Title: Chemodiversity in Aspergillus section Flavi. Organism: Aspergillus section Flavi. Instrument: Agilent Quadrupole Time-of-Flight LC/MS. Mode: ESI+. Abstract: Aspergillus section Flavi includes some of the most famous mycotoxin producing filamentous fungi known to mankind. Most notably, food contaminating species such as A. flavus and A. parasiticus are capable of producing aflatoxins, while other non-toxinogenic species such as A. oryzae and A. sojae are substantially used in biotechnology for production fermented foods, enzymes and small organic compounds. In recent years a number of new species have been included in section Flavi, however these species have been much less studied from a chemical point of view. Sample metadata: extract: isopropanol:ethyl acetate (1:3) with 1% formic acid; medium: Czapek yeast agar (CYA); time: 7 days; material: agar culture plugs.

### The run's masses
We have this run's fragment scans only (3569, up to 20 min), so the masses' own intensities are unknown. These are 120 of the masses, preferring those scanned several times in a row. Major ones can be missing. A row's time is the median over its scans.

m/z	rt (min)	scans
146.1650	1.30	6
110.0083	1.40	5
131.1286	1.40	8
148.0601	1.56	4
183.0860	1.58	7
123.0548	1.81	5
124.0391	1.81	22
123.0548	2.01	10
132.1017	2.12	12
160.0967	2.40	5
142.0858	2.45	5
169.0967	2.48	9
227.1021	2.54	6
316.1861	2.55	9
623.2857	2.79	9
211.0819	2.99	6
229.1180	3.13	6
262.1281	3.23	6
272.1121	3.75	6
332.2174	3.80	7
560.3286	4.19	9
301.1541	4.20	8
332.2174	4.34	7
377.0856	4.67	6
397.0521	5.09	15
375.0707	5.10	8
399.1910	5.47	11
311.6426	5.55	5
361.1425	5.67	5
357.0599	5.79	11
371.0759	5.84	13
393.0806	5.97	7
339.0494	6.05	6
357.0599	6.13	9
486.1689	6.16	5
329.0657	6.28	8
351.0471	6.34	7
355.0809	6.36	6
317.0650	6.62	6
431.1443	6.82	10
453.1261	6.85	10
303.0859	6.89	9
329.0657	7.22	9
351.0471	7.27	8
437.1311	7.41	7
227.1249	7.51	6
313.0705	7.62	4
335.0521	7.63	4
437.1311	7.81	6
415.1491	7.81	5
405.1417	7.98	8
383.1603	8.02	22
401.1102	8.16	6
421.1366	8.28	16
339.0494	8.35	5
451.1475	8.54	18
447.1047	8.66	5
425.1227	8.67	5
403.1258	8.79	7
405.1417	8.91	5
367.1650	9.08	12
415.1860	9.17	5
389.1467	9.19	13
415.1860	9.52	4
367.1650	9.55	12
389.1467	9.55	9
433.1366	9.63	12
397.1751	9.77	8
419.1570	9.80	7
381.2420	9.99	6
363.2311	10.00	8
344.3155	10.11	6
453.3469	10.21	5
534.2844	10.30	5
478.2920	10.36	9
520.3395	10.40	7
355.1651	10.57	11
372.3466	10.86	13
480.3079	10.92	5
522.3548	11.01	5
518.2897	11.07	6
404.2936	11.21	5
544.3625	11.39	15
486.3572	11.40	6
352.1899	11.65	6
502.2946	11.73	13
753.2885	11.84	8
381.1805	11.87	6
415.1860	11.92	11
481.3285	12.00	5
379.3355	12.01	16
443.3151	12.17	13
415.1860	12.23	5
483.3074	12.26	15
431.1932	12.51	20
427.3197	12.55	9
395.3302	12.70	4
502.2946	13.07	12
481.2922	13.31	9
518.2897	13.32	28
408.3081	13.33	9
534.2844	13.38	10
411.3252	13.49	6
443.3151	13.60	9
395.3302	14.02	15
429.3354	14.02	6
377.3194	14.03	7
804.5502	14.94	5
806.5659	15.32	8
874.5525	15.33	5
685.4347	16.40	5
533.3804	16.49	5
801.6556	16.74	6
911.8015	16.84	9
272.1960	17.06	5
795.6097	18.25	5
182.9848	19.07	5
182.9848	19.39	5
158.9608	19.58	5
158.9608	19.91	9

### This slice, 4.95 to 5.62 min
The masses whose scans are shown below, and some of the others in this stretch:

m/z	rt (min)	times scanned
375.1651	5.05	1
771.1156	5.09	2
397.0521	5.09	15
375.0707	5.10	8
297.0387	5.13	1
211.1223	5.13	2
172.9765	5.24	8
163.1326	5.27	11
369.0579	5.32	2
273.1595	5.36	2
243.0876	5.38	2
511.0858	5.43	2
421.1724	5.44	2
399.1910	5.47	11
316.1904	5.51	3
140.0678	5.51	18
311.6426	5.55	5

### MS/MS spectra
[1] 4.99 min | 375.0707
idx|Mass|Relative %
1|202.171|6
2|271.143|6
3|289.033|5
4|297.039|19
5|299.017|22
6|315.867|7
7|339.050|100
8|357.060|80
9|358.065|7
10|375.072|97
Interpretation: C18H15O9+; most likely C18H14O9 as [M+H]+. No structure assigned. Confidence 0.96.
Fragment ions:
- 375.072 = C18H15O9+ (precursor)
- 357.060 = C18H13O8+ (H2O lost)
- 339.050 = C18H11O7+ (2 H2O lost)
- 297.039 = C16H9O6+ (C2H6O3 lost)
- 289.033 = C14H9O7+ (C4H6O2 lost)

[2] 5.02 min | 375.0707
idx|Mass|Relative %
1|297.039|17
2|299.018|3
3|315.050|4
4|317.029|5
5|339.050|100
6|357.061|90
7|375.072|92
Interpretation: Composition C18H15O9+; not identified further. Confidence 0.99.
Fragment ions:
- 375.072 = C18H15O9+ (precursor)
- 357.061 = C18H13O8+ (H2O lost)
- 339.050 = C18H11O7+ (2 H2O lost)
- 317.029 = C15H9O8+ (C3H6O lost)
- 315.050 = C16H11O7+ (C2H4O2 lost)
- 297.039 = C16H9O6+ (C2H6O3 lost)

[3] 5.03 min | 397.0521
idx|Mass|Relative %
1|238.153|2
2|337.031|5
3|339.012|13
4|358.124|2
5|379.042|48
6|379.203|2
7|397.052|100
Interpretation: Appears at about the same time as scan 1, and the two masses fit one molecule, C18H14O9, as [M+H]+ there and [M+Na]+ here. The ion is then C18H14NaO9+.
Fragment ions:
- 397.052 = C18H14NaO9+ (precursor)
- 379.042 = C18H12NaO8+ (H2O lost)
- 337.031 = C16H10NaO7+ (C2H4O2 lost)

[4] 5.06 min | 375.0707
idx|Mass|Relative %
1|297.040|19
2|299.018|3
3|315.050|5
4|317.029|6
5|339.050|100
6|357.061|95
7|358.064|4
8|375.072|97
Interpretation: Composition C18H15O9+; not identified further. Confidence 0.99.
Fragment ions:
- 375.072 = C18H15O9+ (precursor)
- 357.061 = C18H13O8+ (H2O lost)
- 339.050 = C18H11O7+ (2 H2O lost)
- 317.029 = C15H9O8+ (C3H6O lost)
- 315.050 = C16H11O7+ (C2H4O2 lost)
- 297.040 = C16H9O6+ (C2H6O3 lost)

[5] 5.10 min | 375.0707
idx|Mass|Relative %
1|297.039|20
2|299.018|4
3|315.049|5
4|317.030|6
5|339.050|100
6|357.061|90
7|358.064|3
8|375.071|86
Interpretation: Composition C18H15O9+; not identified further. Confidence 0.99.
Fragment ions:
- 375.071 = C18H15O9+ (precursor)
- 357.061 = C18H13O8+ (H2O lost)
- 339.050 = C18H11O7+ (2 H2O lost)
- 317.030 = C15H9O8+ (C3H6O lost)
- 315.049 = C16H11O7+ (C2H4O2 lost)
- 297.039 = C16H9O6+ (C2H6O3 lost)

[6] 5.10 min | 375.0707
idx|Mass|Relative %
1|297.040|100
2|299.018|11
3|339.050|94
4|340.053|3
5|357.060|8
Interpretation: Composition C18H15O9+; not identified further. Confidence 0.99.
Fragment ions:
- 357.060 = C18H13O8+ (H2O lost)
- 339.050 = C18H11O7+ (2 H2O lost)
- 297.040 = C16H9O6+ (C2H6O3 lost)

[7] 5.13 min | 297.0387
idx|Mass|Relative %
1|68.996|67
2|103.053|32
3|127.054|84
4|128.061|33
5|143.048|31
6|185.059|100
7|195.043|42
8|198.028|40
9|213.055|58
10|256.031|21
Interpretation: Composition C16H9O6+; not identified further.

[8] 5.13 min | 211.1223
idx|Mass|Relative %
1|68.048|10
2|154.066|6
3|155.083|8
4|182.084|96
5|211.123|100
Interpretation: Tentatively 3-Amino-9-ethylcarbazole, CCn1c2ccccc2c2cc(N)ccc21 (C14H14N2, [M+H]+). Confidence 0.66.
Structure candidates for C14H14N2 [M+H]+, most likely first:
- 3-Amino-9-ethylcarbazole, CCn1c2ccccc2c2cc(N)ccc21 0.66
- 1-propyl-9H-pyrido[3,4-b]indole, CCCc1nccc2c1[nH]c1ccccc12 0.06
- something else 0.28
Fragment ions:
- 211.123 = C14H15N2+ (precursor)
- 182.084 = C12H10N2+•

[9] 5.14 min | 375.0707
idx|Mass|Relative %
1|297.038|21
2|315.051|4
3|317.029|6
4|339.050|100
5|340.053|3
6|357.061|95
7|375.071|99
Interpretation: C18H15O9+; most likely C18H14O9 as [M+H]+. No structure assigned. Confidence 0.99.
Fragment ions:
- 375.071 = C18H15O9+ (precursor)
- 357.061 = C18H13O8+ (H2O lost)
- 339.050 = C18H11O7+ (2 H2O lost)
- 317.029 = C15H9O8+ (C3H6O lost)
- 297.038 = C16H9O6+ (C2H6O3 lost)

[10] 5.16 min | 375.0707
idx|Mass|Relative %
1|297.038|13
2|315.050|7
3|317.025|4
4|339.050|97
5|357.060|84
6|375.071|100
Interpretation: Composition C18H15O9+; not identified further. Confidence 0.99.
Fragment ions:
- 375.071 = C18H15O9+ (precursor)
- 357.060 = C18H13O8+ (H2O lost)
- 339.050 = C18H11O7+ (2 H2O lost)
- 315.050 = C16H11O7+ (C2H4O2 lost)
- 297.038 = C16H9O6+ (C2H6O3 lost)

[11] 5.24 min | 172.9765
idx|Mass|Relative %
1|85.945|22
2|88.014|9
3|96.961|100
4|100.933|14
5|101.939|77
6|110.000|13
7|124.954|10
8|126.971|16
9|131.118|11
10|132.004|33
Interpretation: Reads as inorganic or metal-containing ion. Confidence 0.80.

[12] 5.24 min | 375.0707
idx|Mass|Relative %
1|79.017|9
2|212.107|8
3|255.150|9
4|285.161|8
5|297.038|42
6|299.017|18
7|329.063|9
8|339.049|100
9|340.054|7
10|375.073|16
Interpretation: C18H15O9+; most likely C18H14O9 as [M+H]+. No structure assigned. Confidence 0.94.
Fragment ions:
- 375.073 = C18H15O9+ (precursor)
- 339.049 = C18H11O7+ (2 H2O lost)
- 329.063 = C17H13O7+ (CH2O2 lost)
- 297.038 = C16H9O6+ (C2H6O3 lost)
- 79.017 = C5H3O+

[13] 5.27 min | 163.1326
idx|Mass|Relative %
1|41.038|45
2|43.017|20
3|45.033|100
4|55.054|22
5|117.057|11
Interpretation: C8H19O3+; most likely C8H18O3 as [M+H]+. No structure assigned. Confidence 0.96.
Fragment ions:
- 55.054 = C4H7+
- 45.033 = C2H5O+
- 43.017 = C2H3O+
- 41.038 = C3H5+

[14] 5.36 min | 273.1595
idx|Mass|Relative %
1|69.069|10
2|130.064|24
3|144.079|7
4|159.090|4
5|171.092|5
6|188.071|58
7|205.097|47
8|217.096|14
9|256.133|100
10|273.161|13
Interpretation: C16H21N2O2+; most likely C16H20N2O2 as [M+H]+. No structure assigned. Confidence 0.94. Likely class: Indoles and derivatives.
Structure candidates for C16H20N2O2 [M+H]+, most likely first:
- CC(C)=CCc1cccc2[nH]cc(CC(N)C(=O)O)c12 0.10
- R-n-dmat, C=CC(C)(C)n1cc(CC(N)C(=O)O)c2ccccc21 0.10
- 2-amino-3-[1-(3-methylbut-2-enyl)indol-3-yl]propanoic acid, CC(C)=CCn1cc(CC(N)C(=O)O)c2ccccc21 0.04
- 7-(3-methylbut-2-enyl)-tryptophan, CC(C)=CCc1cccc2c(CC(N)C(=O)O)c[nH]c12 0.04
- CC(C)=CCc1ccc2c(CC(N)C(=O)O)c[nH]c2c1 0.04
- something else 0.68
Fragment ions:
- 273.161 = C16H21N2O2+ (precursor)
- 256.133 = C16H18NO2+ (NH3 lost)
- 217.096 = C12H13N2O2+ (C4H8 lost)
- 205.097 = C11H13N2O2+ (C5H8 lost)
- 188.071 = C11H10NO2+ (C5H11N lost)
- 144.079 = C10H10N+
- 130.064 = C9H8N+
- 69.069 = C5H9+

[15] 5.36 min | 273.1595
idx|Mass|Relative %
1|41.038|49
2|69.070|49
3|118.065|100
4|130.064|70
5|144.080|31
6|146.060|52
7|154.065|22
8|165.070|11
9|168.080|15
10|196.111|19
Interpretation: Composition C16H21N2O2+; not identified further. Confidence 0.91.
Fragment ions:
- 196.111 = C14H14N+ (C2H7NO2 lost)
- 168.080 = C12H10N+
- 165.070 = C13H9+
- 154.065 = C11H8N+
- 146.060 = C9H8NO+
- 144.080 = C10H10N+
- 130.064 = C9H8N+
- 118.065 = C8H8N+
- 69.070 = C5H9+
- 41.038 = C3H5+

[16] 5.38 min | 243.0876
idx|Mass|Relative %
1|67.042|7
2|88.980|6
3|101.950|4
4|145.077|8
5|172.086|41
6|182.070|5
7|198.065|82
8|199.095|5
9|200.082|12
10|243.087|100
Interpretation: Best structure, with high confidence: lumichrome, Cc1cc2nc3[nH]c(=O)[nH]c(=O)c3nc2cc1C (C12H10N4O2, [M+H]+). Confidence 0.91.
Structure candidates for C12H10N4O2 [M+H]+, most likely first:
- lumichrome, Cc1cc2nc3[nH]c(=O)[nH]c(=O)c3nc2cc1C 0.91
- something else 0.09
Fragment ions:
- 243.087 = C12H11N4O2+ (precursor)
- 200.082 = C11H10N3O+ (HNCO lost)
- 198.065 = C11H8N3O+ (CH3NO lost)
- 182.070 = C11H8N3+ (CH3NO2 lost)
- 172.086 = C10H10N3+ (C2HNO2 lost)

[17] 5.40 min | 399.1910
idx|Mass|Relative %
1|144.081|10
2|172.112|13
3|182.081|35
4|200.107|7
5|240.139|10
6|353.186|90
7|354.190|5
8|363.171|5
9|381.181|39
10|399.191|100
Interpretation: C22H27N2O5+; most likely C22H26N2O5 as [M+H]+. No structure assigned. Confidence 0.97.
Fragment ions:
- 399.191 = C22H27N2O5+ (precursor)
- 381.181 = C22H25N2O4+ (H2O lost)
- 353.186 = C21H25N2O3+ (CH2O2 lost)
- 240.139 = C16H18NO+
- 200.107 = C13H14NO+
- 182.081 = C9H12NO3+
- 172.112 = C12H14N+
- 144.081 = C10H10N+

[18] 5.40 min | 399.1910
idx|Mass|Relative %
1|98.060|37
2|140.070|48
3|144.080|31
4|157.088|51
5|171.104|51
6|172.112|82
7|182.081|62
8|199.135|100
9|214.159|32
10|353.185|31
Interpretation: C22H27N2O5+; most likely C22H26N2O5 as [M+H]+. No structure assigned. Confidence 0.86.
Fragment ions:
- 353.185 = C21H25N2O3+ (CH2O2 lost)
- 214.159 = C15H20N+
- 199.135 = C14H17N+•
- 182.081 = C9H12NO3+
- 172.112 = C12H14N+
- 171.104 = C12H13N+•
- 157.088 = C11H11N+•
- 144.080 = C10H10N+
- 140.070 = C7H10NO2+
- 98.060 = C5H8NO+

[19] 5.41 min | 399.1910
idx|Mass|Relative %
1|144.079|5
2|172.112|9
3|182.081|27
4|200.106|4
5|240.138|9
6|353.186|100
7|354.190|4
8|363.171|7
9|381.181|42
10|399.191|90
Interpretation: C22H27N2O5+; most likely C22H26N2O5 as [M+H]+. No structure assigned. Confidence 0.98.
Fragment ions:
- 399.191 = C22H27N2O5+ (precursor)
- 381.181 = C22H25N2O4+ (H2O lost)
- 363.171 = C22H23N2O3+ (2 H2O lost)
- 353.186 = C21H25N2O3+ (CH2O2 lost)
- 240.138 = C16H18NO+
- 200.106 = C13H14NO+
- 182.081 = C9H12NO3+
- 172.112 = C12H14N+
- 144.079 = C10H10N+

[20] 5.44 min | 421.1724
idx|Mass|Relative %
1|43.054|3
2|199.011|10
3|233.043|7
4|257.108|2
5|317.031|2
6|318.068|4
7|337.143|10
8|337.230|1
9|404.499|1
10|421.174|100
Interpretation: Elutes with scan 17, and the two masses fit one molecule, C22H26N2O5, as [M+H]+ there and [M+Na]+ here. So this ion is probably C22H26N2NaO5+.
Fragment ions:
- 421.174 = C22H26N2NaO5+ (precursor)
- 337.143 = C21H21O4+ (CH5N2NaO lost)
- 233.043 = C12H9O5+
- 43.054 = C3H7+

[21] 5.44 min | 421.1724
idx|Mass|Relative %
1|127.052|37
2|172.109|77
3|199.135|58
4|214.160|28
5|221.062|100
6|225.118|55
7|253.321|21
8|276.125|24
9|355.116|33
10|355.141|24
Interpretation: Comes out with scan 17, and the two masses fit one molecule, C22H26N2O5, as [M+H]+ there and [M+Na]+ here. So this ion is probably C22H26N2NaO5+.
Fragment ions:
- 276.125 = C18H16N2O+•
- 199.135 = C14H17N+•
- 172.109 = C10H15NNa+

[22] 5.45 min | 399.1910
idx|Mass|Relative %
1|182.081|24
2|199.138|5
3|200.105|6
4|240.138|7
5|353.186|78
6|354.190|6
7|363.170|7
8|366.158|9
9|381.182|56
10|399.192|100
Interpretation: C22H27N2O5+; most likely C22H26N2O5 as [M+H]+. No structure assigned. Confidence 0.96.
Fragment ions:
- 399.192 = C22H27N2O5+ (precursor)
- 366.158 = C21H22N2O4+•
- 363.170 = C22H23N2O3+ (2 H2O lost)
- 353.186 = C21H25N2O3+ (CH2O2 lost)
- 240.138 = C16H18NO+
- 182.081 = C9H12NO3+

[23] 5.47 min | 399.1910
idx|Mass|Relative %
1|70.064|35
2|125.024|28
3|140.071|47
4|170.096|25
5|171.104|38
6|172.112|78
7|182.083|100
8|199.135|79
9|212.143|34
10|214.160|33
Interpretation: C22H27N2O5+; most likely C22H26N2O5 as [M+H]+. No structure assigned. Confidence 0.85.
Fragment ions:
- 214.160 = C15H20N+
- 212.143 = C15H18N+
- 199.135 = C14H17N+•
- 182.083 = C12H10N2+•
- 172.112 = C12H14N+
- 171.104 = C12H13N+•
- 170.096 = C12H12N+
- 140.071 = C7H10NO2+
- 125.024 = C6H5O3+
- 70.064 = C4H8N+

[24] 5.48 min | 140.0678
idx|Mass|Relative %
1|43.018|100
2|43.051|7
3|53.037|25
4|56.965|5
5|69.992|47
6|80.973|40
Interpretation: C5H11NNaO2+; most likely C5H11NO2 as [M+Na]+. No structure assigned. This scan alone may not settle the call. Confidence 0.71.
Structure candidates for C5H11NO2 [M+Na]+, most likely first:
- VALINE, CC(C)C(N)C(=O)O 0.22
- Amyl nitrite, CC(C)CCON=O 0.03
- something else 0.75
Fragment ions:
- 43.018 = C2H3O+ (C3H8NNaO lost)

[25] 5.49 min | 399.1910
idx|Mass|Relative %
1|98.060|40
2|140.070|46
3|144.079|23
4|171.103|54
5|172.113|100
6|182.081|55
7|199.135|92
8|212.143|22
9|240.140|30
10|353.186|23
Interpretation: C22H27N2O5+; most likely C22H26N2O5 as [M+H]+. No structure assigned. Confidence 0.82.
Fragment ions:
- 353.186 = C21H25N2O3+ (CH2O2 lost)
- 212.143 = C15H18N+
- 199.135 = C14H17N+•
- 182.081 = C9H12NO3+
- 172.113 = C12H14N+
- 171.103 = C12H13N+•
- 144.079 = C10H10N+
- 140.070 = C7H10NO2+
- 98.060 = C5H8NO+

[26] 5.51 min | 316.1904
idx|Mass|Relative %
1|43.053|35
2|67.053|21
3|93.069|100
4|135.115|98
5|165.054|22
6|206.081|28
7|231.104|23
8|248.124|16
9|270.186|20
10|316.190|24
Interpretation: C19H26NO3+; most likely C19H25NO3 as [M+H]+. No structure assigned. Confidence 0.91.
Structure candidates for C19H25NO3 [M+H]+, most likely first:
- CC1=C(CNC(Cc2ccc(O)cc2)C(=O)O)C(C)(C)CC=C1 0.14
- something else 0.86
Fragment ions:
- 316.190 = C19H26NO3+ (precursor)
- 270.186 = C18H24NO+ (CH2O2 lost)
- 206.081 = C11H12NO3+
- 165.054 = C9H9O3+
- 93.069 = C7H9+
- 43.053 = C3H7+

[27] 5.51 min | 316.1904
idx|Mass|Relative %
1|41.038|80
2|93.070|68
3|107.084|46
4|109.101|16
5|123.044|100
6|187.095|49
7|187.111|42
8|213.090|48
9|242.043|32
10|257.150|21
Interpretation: C19H26NO3+; most likely C19H25NO3 as [M+H]+. No structure assigned. Confidence 0.80.
Fragment ions:
- 213.090 = C14H13O2+
- 187.111 = C13H15O+
- 123.044 = C7H7O2+
- 109.101 = C8H13+
- 107.084 = C8H11+
- 93.070 = C7H9+
- 41.038 = C3H5+

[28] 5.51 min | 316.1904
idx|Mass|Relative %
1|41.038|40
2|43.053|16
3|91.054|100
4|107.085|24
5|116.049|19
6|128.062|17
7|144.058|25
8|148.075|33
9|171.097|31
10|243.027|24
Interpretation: C19H26NO3+; most likely C19H25NO3 as [M+H]+. No structure assigned. Confidence 0.80.
Fragment ions:
- 148.075 = C9H10NO+
- 128.062 = C10H8+•
- 116.049 = C8H6N+
- 107.085 = C8H11+
- 91.054 = C7H7+
- 41.038 = C3H5+

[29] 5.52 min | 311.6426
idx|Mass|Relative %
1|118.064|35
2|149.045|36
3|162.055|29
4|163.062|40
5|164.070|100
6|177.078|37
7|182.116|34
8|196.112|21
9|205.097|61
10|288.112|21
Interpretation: No annotation.

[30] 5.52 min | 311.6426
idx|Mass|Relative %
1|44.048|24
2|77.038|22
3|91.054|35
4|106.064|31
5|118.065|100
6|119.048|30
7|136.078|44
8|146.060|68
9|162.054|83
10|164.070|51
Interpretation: Small ions: 91.054 C7H7+, 77.038 C6H5+.

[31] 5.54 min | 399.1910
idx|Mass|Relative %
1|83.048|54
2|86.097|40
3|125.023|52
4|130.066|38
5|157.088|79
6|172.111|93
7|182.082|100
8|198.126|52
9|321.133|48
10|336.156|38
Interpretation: Ion formula probably C22H27N2O5+. Confidence 0.83.
Fragment ions:
- 182.082 = C9H12NO3+
- 172.111 = C12H14N+
- 157.088 = C11H11N+•
- 125.023 = C6H5O3+
- 86.097 = C5H12N+
- 83.048 = C5H7O+

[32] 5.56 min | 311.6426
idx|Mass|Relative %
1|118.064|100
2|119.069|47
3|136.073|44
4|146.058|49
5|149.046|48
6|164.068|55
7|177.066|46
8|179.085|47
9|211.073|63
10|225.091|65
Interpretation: No annotation.

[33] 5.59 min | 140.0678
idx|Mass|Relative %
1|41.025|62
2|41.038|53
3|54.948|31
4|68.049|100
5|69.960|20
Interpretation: Ion formula probably C5H11NNaO2+. This scan alone may not settle the call. Confidence 0.73.
Fragment ions:
- 68.049 = C4H6N+
- 41.038 = C3H5+ (C2H6NNaO2 lost)

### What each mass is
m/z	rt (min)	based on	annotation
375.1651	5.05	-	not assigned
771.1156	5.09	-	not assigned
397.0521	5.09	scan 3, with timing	probably [M+Na]+ of the molecule that gives 375.0707 (C18H14O9)
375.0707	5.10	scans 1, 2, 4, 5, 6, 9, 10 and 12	probably C18H14O9 [M+H]+
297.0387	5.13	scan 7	probably C16H9O6+
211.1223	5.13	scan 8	tentatively 3-Amino-9-ethylcarbazole, C14H14N2 [M+H]+, usually a lab contaminant
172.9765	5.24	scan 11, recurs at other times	probably an inorganic or metal-containing ion (perhaps background, or a peak's tail)
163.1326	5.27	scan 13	probably C8H18O3 [M+H]+
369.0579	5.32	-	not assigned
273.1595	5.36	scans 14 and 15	probably C16H20N2O2 [M+H]+
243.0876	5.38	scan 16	lumichrome, C12H10N4O2 [M+H]+
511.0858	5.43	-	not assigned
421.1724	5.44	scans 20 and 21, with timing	probably [M+Na]+ of the molecule that gives 399.1910 (C22H26N2O5)
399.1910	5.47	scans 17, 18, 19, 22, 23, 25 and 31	probably C22H26N2O5 [M+H]+
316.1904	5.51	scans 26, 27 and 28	probably C19H25NO3 [M+H]+
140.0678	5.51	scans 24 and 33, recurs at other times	probably C5H11NO2 [M+Na]+ (perhaps background, or a peak's tail)
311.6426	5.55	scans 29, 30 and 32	not assigned

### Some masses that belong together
- At 5.10 min, 2 masses probably come from one molecule, C18H14O9: 375.0707 [M+H]+ and 397.0521 [M+Na]+.
- At 5.47 min, 2 masses probably come from one molecule, C22H26N2O5: 399.1910 [M+H]+ and 421.1724 [M+Na]+.